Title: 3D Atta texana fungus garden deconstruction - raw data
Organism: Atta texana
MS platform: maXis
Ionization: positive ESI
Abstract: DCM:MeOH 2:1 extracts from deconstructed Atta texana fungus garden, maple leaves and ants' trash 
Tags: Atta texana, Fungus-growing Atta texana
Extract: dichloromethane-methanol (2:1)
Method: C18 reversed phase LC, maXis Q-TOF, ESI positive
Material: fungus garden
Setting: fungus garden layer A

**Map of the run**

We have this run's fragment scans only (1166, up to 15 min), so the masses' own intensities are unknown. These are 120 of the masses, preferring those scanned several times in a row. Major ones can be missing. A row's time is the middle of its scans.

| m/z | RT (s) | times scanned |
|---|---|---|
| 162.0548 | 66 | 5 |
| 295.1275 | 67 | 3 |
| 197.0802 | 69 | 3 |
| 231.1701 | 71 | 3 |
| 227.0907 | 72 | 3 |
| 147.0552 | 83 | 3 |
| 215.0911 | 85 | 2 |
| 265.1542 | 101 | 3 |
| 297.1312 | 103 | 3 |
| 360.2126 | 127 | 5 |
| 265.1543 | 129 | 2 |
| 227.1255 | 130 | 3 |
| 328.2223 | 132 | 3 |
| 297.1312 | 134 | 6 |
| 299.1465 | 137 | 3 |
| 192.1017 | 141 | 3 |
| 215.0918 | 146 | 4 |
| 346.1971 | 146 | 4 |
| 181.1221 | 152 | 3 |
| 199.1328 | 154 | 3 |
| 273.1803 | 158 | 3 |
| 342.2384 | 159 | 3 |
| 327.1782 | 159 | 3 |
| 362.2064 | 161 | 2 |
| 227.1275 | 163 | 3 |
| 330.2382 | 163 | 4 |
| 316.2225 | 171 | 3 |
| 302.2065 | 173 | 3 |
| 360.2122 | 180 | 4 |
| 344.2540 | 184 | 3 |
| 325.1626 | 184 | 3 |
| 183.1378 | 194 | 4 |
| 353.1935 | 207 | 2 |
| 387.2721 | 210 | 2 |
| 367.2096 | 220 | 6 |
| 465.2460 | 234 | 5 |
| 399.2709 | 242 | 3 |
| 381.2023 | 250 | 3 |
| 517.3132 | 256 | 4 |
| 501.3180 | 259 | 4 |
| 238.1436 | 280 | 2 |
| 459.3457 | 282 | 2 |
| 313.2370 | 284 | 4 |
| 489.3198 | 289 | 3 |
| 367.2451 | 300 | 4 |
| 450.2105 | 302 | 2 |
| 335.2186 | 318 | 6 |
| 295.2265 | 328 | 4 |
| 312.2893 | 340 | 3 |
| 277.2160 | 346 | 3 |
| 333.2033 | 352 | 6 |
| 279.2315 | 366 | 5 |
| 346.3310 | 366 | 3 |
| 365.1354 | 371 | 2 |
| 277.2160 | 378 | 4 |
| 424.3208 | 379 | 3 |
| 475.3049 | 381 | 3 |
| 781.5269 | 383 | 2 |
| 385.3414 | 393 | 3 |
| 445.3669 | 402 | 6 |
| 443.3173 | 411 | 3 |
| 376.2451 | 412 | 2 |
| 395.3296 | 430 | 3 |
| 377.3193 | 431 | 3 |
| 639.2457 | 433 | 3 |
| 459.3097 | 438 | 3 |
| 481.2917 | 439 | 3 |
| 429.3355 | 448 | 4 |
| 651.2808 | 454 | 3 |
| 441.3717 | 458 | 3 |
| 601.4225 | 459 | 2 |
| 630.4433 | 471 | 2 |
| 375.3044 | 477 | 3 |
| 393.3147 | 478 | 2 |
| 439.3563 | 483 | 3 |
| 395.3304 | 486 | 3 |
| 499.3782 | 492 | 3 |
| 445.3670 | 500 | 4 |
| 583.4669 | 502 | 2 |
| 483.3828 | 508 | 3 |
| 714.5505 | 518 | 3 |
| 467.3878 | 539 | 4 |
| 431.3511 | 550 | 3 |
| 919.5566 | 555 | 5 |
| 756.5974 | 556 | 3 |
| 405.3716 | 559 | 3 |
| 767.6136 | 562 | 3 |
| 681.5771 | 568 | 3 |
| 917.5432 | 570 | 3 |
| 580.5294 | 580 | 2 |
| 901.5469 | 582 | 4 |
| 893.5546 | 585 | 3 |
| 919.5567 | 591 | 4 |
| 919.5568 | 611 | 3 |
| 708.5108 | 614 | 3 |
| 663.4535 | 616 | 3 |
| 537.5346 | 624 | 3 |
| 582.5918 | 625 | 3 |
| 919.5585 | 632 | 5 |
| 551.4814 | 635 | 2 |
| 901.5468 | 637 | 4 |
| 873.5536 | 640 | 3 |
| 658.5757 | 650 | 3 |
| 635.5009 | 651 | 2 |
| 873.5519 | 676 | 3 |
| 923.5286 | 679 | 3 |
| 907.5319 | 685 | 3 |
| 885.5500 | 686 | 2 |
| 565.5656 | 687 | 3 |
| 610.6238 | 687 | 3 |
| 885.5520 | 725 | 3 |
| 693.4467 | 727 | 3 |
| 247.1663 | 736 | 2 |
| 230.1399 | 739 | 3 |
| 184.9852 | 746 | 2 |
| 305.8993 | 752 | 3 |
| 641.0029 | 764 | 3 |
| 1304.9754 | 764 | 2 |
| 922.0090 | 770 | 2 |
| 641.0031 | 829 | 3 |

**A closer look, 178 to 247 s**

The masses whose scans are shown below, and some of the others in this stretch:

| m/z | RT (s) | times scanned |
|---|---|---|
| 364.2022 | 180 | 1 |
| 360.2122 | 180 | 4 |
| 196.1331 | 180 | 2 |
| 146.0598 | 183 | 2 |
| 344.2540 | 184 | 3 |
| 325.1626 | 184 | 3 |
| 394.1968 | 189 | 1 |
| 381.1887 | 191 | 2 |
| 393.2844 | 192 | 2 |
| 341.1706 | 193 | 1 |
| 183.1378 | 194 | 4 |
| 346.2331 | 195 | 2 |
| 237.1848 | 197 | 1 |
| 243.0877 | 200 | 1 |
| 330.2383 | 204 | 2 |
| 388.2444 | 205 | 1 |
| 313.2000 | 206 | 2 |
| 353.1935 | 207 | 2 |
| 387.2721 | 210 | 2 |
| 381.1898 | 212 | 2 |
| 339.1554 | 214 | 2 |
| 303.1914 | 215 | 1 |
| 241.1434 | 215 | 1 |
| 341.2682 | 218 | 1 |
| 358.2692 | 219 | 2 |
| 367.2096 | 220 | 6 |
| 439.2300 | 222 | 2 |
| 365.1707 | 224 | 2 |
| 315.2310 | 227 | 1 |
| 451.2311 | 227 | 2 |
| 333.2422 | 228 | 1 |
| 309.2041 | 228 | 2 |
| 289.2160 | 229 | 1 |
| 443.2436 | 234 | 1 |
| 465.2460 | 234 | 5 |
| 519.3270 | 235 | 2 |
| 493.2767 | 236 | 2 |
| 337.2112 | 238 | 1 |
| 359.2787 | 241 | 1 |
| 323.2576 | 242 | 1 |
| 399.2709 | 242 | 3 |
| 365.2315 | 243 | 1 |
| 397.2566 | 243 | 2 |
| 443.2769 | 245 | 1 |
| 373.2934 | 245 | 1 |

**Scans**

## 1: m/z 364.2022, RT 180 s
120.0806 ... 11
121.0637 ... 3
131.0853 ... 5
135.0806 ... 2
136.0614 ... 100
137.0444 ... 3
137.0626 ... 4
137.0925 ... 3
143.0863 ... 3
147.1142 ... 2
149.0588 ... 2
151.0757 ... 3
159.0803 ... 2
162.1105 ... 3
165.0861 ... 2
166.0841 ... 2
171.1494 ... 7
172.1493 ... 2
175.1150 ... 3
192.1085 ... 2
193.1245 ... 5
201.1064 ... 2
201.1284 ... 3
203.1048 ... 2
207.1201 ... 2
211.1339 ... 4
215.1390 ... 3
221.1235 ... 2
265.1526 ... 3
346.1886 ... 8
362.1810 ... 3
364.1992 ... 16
Small ions: 171.1494 C9H19N2O+, 120.0806 C8H10N+. No formula scored well. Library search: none.

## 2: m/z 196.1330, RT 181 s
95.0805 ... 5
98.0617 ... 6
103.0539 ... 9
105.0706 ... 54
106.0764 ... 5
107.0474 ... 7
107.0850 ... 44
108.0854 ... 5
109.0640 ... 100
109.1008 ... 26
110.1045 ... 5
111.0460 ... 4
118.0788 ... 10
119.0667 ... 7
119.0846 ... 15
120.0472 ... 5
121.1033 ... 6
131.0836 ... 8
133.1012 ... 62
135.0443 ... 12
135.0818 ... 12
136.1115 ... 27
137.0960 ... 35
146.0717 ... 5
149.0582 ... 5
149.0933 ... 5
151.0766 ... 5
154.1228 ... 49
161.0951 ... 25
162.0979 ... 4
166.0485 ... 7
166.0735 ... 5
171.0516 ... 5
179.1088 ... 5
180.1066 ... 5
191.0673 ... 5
Assigned ions: 154.1228 C9H16NO+, 137.0960 C9H13O+, 136.1115 C9H14N+, 109.0640 C7H9O+, 107.0850 C8H11+, 105.0706 C8H9+. Ion formula C11H18NO2+; adduct and structure open.

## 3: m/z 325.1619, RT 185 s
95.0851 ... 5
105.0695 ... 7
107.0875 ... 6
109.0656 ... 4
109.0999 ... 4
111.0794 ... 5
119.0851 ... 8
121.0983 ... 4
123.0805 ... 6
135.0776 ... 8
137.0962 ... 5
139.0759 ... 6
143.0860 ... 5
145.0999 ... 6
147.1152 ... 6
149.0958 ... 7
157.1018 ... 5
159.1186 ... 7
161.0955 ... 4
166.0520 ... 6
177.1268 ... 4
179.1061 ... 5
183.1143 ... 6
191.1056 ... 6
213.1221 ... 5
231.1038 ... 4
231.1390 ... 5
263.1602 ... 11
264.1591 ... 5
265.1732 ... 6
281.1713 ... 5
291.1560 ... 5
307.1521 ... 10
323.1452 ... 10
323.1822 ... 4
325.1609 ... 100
Assigned product ions: 307.1521 C15H24NaO5+, 263.1602 C14H24NaO3+, 135.0776 C7H12NaO+, 119.0851 C9H11+. Likely formula C15H26O6 ([M+Na]+, ion C15H26NaO6+).

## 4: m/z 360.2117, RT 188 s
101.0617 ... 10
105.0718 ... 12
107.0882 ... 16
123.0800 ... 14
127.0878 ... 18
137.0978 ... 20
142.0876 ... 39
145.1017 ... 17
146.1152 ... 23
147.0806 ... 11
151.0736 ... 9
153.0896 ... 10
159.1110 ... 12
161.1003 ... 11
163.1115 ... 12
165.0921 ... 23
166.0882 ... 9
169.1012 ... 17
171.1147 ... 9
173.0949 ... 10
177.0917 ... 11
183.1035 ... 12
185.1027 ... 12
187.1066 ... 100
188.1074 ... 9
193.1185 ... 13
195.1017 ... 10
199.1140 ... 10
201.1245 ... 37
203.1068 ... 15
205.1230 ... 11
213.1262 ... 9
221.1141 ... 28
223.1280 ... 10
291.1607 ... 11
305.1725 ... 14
Best ion formula, uncertain: C16H30N3O6+. A better scan would help confirm this.

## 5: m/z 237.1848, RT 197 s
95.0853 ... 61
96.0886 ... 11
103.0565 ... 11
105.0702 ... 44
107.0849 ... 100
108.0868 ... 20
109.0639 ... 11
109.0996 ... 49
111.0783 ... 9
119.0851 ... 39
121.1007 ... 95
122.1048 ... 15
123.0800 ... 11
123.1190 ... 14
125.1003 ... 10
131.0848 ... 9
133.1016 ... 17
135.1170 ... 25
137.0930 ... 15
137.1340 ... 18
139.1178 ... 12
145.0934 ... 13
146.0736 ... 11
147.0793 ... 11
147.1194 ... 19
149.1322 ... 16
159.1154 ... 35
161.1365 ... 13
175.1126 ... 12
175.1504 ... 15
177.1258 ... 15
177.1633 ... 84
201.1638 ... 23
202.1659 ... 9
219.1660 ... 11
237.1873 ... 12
Assigned ions: 177.1633 C13H21+, 107.0849 C8H11+. Ion formula C15H25O2+; adduct and structure open.

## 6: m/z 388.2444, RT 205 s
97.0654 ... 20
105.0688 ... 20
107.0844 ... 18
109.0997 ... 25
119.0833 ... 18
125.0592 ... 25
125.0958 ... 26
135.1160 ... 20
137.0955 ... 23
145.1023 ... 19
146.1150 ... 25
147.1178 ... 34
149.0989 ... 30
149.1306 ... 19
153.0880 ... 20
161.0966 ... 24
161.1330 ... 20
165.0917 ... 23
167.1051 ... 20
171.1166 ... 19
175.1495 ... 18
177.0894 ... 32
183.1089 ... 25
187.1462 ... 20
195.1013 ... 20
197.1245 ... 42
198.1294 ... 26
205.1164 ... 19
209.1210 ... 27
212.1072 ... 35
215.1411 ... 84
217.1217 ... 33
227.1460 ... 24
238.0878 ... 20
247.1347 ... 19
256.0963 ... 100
Small ions: 171.1166 C13H15+, 165.0917 C10H13O2+, 161.1330 C12H17+, 135.1160 C10H15+, 97.0654 C6H9O+. No formula scored well. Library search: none.

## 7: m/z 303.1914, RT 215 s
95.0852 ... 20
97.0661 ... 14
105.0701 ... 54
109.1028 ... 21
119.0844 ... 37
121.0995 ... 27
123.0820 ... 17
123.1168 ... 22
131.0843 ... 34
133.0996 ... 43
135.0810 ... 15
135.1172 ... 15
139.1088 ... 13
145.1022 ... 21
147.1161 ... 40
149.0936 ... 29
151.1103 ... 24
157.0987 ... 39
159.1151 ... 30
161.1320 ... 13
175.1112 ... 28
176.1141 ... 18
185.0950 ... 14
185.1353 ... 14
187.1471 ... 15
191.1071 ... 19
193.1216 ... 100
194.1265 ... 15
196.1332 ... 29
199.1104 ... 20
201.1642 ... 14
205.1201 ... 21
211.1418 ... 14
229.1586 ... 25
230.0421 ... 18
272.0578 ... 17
Small ions: 147.1161 C11H15+, 135.1172 C10H15+, 123.1168 C9H15+, 105.0701 C8H9+, 95.0852 C7H11+. No formula scored well. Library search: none.

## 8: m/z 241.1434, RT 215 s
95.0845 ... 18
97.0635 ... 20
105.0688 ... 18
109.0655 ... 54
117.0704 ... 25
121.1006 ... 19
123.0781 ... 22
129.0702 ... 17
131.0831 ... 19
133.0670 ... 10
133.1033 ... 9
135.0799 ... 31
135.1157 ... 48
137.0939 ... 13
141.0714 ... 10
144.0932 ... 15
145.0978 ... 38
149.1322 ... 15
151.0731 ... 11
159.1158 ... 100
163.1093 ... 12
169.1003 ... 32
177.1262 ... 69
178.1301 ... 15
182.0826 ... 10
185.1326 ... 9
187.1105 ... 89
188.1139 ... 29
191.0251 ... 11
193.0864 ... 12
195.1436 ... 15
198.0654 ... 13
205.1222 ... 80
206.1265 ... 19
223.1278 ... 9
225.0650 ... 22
Mass differences fit 2 H2O to 205.1222. Assigned ions: 205.1222 C13H17O2+, 159.1158 C12H15+, 109.0655 C7H9O+. Ion formula C13H21O4+; adduct and structure open.

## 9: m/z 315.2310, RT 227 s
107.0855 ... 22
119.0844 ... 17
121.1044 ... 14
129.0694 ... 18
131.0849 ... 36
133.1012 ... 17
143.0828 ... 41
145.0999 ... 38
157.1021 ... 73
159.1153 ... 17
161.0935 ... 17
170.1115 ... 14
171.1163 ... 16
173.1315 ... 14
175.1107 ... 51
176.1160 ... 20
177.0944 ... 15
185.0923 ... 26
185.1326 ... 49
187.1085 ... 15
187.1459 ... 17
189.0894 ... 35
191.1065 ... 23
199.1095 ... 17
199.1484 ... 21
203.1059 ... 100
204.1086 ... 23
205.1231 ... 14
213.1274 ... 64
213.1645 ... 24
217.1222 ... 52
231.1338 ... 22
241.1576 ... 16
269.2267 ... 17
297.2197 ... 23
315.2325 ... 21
Fragment formulas: 217.1222 C14H17O2+, 213.1274 C15H17O+, 203.1059 C13H15O2+, 175.1107 C12H15O+. Ion formula C21H31O2+; adduct and structure open.

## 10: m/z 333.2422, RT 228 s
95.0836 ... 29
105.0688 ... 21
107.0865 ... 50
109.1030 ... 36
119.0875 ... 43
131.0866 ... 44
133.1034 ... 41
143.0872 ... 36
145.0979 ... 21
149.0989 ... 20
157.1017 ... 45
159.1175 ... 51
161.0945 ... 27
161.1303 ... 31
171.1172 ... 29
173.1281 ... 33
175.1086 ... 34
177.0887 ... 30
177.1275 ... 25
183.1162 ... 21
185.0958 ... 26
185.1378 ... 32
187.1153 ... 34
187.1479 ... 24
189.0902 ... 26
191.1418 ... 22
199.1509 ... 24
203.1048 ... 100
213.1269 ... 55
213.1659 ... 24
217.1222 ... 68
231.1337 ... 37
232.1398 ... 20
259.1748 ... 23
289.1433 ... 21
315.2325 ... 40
Mass differences fit H2O to 315.2325. Peaks explained: 217.1222 C14H17O2+, 159.1175 C12H15+. Ion formula C21H33O3+; adduct and structure open. Some main peaks are unassigned, so the spectrum may be mixed.

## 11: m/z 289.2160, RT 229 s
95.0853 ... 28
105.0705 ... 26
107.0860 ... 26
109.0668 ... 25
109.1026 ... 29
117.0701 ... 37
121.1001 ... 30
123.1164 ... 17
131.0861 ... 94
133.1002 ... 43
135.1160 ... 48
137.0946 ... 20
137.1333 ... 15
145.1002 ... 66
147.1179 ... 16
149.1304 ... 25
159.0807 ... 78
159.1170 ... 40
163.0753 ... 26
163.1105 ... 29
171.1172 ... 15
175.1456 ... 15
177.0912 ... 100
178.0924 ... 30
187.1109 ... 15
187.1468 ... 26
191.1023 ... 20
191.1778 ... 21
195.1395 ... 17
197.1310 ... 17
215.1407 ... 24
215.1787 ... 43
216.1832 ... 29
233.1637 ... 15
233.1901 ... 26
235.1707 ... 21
Peaks explained: 177.0912 C11H13O2+, 159.0807 C11H11O+, 131.0861 C10H11+. Ion formula C19H29O2+; adduct and structure open.

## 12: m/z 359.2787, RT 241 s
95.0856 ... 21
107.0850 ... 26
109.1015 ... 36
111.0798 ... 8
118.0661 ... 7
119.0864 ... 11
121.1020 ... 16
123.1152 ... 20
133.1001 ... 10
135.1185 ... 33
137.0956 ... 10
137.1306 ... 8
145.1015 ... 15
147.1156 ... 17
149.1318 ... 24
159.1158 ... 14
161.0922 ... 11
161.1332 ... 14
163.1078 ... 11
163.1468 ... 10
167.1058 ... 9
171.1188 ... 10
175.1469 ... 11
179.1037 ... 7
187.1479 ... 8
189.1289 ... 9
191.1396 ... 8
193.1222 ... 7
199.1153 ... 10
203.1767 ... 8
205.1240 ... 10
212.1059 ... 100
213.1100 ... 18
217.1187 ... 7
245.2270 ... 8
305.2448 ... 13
Fragments: 109.1015 C8H13+, 107.0850 C8H11+. Best ion formula, uncertain: C20H39O5+.

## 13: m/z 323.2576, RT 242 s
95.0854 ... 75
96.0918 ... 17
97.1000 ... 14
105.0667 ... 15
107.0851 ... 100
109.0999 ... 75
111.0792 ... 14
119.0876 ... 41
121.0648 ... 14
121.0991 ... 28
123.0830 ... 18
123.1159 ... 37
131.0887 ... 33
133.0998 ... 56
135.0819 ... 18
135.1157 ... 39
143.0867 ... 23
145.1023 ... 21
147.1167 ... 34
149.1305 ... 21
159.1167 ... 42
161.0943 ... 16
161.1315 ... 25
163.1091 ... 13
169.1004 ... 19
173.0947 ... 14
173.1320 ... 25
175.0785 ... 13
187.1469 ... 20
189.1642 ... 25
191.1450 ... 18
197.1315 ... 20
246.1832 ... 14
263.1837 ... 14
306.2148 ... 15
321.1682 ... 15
Peaks explained: 159.1167 C12H15+, 107.0851 C8H11+, 95.0854 C7H11+. Ion formula C20H35O3+; adduct and structure open.

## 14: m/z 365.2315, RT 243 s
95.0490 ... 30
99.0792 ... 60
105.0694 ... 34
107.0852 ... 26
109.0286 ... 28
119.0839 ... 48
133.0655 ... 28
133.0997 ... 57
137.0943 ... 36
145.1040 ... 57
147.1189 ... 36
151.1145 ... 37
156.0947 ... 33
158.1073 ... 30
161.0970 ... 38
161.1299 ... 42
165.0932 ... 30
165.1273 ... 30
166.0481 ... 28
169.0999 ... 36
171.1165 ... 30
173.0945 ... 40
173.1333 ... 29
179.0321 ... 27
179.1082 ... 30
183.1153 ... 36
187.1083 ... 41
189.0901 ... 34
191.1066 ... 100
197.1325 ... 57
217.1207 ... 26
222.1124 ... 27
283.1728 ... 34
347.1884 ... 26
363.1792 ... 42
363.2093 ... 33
Ion formula C21H33O5+; adduct and structure open.

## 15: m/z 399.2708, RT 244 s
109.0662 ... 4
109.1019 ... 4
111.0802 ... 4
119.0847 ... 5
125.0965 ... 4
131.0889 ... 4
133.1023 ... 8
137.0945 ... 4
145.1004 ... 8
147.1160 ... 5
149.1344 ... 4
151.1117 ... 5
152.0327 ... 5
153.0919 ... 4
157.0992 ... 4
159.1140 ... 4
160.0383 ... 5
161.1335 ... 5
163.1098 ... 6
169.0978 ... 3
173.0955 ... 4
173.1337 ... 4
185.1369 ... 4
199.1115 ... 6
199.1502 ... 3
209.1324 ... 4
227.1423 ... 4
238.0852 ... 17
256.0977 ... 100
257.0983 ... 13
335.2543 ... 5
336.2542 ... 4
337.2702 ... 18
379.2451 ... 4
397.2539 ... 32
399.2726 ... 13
Best ion formula, uncertain: C20H40NaO6+. A better scan would help confirm this. Some main peaks are unassigned, so the spectrum may be mixed.

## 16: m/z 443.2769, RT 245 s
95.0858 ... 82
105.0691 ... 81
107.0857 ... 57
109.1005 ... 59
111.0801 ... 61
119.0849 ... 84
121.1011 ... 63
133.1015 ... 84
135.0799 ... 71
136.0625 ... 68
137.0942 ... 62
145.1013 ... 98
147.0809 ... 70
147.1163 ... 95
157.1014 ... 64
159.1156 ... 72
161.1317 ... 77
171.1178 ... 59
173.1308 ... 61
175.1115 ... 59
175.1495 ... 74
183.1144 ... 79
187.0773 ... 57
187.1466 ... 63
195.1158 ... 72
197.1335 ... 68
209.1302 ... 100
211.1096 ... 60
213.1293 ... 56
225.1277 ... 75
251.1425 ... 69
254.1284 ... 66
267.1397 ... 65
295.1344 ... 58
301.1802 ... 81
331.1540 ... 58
Best ion formula, uncertain: C27H39O5+. A better scan would help confirm this.

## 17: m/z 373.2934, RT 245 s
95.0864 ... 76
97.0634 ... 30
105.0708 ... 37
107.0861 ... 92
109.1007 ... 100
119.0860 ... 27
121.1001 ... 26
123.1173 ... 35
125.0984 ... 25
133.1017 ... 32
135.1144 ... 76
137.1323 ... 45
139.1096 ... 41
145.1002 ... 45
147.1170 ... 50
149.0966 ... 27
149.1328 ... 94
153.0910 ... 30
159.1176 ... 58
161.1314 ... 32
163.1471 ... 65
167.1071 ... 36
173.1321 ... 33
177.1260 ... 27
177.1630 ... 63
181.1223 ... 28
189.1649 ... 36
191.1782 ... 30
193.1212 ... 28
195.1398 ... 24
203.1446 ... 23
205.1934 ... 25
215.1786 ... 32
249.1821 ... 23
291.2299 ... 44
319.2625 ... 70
Mass differences fit 3 H2O to 319.2625. Likely formula C21H40O5 ([M+H]+, ion C21H41O5+). A better scan would help confirm this.

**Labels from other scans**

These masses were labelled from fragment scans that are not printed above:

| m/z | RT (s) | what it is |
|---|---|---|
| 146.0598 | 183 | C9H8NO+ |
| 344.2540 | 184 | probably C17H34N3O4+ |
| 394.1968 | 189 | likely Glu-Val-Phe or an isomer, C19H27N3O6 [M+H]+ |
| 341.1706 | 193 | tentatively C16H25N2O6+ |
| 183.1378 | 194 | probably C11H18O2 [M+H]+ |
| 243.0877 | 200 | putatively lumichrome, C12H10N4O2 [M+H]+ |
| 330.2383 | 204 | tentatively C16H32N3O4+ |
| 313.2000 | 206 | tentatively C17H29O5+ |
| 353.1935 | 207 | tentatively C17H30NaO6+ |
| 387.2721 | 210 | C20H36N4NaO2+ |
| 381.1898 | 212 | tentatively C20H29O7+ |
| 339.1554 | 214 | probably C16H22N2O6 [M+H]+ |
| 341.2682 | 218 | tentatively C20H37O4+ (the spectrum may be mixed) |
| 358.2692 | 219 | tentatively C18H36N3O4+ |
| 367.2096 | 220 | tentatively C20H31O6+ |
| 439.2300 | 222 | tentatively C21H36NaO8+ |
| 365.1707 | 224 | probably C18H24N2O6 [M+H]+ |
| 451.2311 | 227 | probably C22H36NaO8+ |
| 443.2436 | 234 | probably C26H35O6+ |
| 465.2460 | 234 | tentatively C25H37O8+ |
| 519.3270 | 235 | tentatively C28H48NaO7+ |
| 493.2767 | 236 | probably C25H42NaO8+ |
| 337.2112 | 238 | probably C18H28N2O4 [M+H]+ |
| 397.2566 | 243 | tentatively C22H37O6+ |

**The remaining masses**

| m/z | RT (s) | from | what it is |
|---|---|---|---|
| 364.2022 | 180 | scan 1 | unassigned |
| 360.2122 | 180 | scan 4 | tentatively C16H30N3O6+ |
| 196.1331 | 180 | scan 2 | C11H18NO2+ |
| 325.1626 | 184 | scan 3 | probably C15H26O6 [M+Na]+ |
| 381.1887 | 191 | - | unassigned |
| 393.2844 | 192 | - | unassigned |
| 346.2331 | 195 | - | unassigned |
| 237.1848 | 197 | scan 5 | C15H25O2+ |
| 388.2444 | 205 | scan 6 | unassigned |
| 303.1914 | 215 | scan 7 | unassigned |
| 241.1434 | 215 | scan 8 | probably C13H21O4+ |
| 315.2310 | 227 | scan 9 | C21H31O2+ |
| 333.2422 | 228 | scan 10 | probably C21H33O3+ (the spectrum may be mixed) |
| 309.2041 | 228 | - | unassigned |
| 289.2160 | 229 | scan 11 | C19H29O2+ |
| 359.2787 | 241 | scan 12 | tentatively C20H39O5+ |
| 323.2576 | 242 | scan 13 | probably C20H35O3+ |
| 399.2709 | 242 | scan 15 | tentatively C20H40NaO6+ (the spectrum may be mixed) |
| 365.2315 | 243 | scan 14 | probably C21H33O5+ |
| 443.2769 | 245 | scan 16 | tentatively C27H39O5+ |
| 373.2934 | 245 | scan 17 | probably C21H40O5 [M+H]+ |